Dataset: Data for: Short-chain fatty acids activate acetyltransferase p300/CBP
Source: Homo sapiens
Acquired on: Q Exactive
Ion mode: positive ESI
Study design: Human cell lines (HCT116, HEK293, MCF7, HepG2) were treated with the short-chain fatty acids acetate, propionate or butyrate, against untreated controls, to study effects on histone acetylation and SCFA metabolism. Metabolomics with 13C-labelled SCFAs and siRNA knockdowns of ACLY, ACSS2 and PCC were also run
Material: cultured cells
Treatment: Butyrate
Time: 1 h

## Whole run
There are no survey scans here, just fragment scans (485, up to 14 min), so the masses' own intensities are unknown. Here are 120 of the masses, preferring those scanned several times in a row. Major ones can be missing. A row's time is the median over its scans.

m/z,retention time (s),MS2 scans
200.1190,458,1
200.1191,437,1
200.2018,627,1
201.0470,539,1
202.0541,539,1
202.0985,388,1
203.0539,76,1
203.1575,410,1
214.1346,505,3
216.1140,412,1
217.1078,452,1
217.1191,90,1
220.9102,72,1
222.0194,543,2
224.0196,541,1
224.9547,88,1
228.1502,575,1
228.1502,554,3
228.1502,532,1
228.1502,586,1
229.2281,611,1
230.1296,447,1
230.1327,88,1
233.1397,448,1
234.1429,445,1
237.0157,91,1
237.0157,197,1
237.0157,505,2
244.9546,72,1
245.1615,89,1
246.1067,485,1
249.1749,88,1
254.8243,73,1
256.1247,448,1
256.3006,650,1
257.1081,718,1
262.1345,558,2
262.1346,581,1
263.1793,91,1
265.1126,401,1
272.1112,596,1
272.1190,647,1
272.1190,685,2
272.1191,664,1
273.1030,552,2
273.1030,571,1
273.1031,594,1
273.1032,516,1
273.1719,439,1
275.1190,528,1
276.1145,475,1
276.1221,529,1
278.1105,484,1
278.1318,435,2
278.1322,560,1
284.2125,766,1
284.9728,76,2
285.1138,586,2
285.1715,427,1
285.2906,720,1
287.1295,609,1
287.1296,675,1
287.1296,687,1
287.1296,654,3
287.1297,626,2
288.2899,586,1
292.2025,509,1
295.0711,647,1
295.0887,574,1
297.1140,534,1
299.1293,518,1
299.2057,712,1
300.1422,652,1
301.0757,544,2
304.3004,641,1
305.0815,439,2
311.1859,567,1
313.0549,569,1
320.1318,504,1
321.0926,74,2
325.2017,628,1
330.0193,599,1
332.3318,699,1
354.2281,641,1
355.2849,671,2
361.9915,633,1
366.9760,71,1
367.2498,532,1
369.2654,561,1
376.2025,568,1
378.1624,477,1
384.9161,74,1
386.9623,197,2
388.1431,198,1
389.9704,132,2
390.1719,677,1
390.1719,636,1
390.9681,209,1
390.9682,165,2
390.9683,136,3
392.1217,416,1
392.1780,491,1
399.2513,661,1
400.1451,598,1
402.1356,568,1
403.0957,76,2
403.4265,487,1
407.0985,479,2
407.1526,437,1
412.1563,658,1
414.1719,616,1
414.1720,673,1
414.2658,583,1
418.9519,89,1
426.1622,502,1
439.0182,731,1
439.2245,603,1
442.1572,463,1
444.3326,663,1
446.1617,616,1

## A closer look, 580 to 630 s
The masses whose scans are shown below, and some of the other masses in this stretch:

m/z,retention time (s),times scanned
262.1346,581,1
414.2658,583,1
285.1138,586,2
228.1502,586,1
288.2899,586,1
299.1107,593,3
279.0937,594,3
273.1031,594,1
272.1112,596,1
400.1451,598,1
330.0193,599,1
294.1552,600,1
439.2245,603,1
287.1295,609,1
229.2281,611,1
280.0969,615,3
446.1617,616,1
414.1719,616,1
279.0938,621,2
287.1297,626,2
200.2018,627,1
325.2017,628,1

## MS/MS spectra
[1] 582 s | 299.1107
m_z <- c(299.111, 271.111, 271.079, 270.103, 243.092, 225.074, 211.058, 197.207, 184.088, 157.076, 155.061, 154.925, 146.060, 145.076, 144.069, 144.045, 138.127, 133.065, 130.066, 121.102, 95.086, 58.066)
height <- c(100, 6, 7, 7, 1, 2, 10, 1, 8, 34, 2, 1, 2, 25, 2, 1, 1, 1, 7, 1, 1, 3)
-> Ion formula probably C12H20NaO7+.

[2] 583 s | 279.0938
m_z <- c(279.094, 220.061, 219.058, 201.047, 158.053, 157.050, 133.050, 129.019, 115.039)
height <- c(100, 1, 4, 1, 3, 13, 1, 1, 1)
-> Ion formula probably C18H16OP+.

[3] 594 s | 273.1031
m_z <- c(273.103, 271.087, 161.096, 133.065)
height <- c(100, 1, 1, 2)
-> Composition C18H13N2O+; not identified further. This scan alone may not settle the call.

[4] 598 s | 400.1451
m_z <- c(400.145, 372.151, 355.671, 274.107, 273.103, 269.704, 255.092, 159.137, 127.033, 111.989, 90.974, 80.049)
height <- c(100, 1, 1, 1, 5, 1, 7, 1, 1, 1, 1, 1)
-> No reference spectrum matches. Formula: undetermined. Losses from the precursor: CO to 372.151.

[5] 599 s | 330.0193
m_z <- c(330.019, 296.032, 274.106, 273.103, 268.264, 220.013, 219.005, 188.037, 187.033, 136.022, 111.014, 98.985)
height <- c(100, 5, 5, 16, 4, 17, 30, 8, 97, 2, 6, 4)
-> Ion formula probably C15H12N3S3+.
Peak assignments: 330.019: C15H12N3S3+ (precursor) | 296.032: C15H10N3S2+ | 220.013: C10H8N2S2+• | 219.005: C10H7N2S2+ | 187.033: C10H7N2S+

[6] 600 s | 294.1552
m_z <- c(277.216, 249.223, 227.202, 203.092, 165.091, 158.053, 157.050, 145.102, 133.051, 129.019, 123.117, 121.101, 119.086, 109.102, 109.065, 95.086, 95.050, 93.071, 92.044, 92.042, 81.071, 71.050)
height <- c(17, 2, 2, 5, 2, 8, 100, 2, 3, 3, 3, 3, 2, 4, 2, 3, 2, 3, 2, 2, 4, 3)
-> Likely Triethyl citrate, CCOC(=O)CC(O)(CC(=O)OCC)C(=O)OCC (C12H20O7, [M+NH4]+). Class: Carboxylic acids and derivatives.
Peak assignments: 203.092: C9H15O5+ | 81.071: C6H9+
Ranked candidates for C12H20O7 [M+NH4]+: Triethyl citrate, CCOC(=O)CC(O)(CC(=O)OCC)C(=O)OCC (0.89) | not listed (0.11)

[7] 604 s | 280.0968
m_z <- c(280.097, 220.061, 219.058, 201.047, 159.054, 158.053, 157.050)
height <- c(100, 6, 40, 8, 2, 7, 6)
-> Ion formula probably C18H16OP+. The selected precursor is its M+1 isotope peak.

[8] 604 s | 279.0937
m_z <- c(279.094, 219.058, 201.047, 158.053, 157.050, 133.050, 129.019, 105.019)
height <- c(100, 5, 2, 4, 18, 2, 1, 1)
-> Ion formula probably C18H16OP+.

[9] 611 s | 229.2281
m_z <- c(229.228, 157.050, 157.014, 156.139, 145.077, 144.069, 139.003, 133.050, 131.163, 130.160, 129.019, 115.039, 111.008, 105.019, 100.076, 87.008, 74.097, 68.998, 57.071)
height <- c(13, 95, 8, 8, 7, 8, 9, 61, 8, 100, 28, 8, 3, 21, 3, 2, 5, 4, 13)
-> Ion C13H29N2O+, likely [M+H]+ of C13H28N2O; structure open. Much of the strong signal is not assigned to this ion.

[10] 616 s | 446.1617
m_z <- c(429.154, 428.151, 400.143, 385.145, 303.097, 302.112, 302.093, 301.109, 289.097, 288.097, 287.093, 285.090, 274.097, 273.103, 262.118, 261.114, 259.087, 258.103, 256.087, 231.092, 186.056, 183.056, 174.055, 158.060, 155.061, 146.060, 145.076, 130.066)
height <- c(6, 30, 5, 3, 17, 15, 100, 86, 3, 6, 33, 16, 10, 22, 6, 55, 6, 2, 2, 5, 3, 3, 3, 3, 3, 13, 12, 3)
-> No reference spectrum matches. Candidate ion formulas, none certain: C19H24N7O4S+, score 0.09. Losses from the precursor: H2O to 428.151. By mass alone: 145.076 C9H9N2+.

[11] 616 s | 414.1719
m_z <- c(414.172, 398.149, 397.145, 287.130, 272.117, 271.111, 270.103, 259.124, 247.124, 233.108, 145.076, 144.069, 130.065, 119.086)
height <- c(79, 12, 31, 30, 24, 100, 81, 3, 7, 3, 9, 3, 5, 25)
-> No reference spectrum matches. Candidate ion formulas, none certain: C24H26ClN3Na+, score 0.54. Top candidate: [M+Na]+ of C24H26ClN3. If C24H26ClN3Na+: assigned product ions: 397.145 C24H23ClN2Na+, 287.130 C15H21ClN2Na+, 145.076 C9H9N2+, 130.065 C9H8N+, 119.086 C9H11+. Losses from the precursor: NH3 to 397.145.

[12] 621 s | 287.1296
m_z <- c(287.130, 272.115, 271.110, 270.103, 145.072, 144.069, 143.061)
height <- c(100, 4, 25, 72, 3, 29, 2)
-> Ion formula probably C18H15N4+.
Peak assignments: 287.130: C18H15N4+ (precursor) | 270.103: C18H12N3+ | 144.069: C9H8N2+•
Ranked candidates for C18H14N4 [M+H]+: Nc1ccc(-c2ccc(N)c3cccnc23)c2ncccc12 (in silico) (0.11) | not listed (0.89)

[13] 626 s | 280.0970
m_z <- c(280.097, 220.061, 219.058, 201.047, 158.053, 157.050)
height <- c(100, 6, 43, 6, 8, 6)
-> Ion formula probably C18H16OP+. The selected precursor is its M+1 isotope peak.

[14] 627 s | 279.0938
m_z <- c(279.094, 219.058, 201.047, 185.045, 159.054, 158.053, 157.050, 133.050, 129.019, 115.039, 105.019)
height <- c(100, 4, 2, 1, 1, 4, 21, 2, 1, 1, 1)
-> Ion formula probably C18H16OP+.

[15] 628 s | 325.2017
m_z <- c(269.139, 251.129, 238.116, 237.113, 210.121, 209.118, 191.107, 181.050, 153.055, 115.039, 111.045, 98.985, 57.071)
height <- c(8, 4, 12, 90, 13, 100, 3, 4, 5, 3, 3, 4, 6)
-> Ion C18H29O5+, likely [M+H]+ of C18H28O5; structure open.
Peak assignments: 269.139: C14H21O5+ | 237.113: C13H17O4+ | 209.118: C12H17O3+ | 181.050: C9H9O4+ | 153.055: C8H9O3+ | 57.071: C4H9+

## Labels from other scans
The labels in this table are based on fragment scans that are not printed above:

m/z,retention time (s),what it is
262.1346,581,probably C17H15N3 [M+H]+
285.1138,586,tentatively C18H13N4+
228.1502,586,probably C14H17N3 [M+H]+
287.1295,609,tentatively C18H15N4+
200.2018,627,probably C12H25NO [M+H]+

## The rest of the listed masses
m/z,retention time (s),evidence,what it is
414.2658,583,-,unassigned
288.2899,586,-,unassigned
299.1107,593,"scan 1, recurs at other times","tentatively C12H20NaO7+ (perhaps background, or a peak's tail)"
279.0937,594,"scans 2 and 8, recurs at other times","tentatively C18H16OP+ (perhaps background, or a peak's tail)"
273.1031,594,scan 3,probably C18H13N2O+
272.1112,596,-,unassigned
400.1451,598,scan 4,unassigned
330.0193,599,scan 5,tentatively C15H12N3S3+
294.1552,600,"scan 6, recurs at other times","likely Triethyl citrate, C12H20O7 [M+NH4]+, usually a lab contaminant (perhaps background, or a peak's tail)"
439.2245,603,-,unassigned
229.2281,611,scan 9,probably C13H28N2O [M+H]+ (the spectrum may be mixed)
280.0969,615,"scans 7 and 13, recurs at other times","perhaps an isotope peak of C18H16OP+ (perhaps background, or a peak's tail)"
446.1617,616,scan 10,unassigned
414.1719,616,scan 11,unassigned
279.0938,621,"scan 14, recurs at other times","tentatively C18H16OP+ (perhaps background, or a peak's tail)"
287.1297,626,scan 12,tentatively C18H15N4+
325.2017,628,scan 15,probably C18H28O5 [M+H]+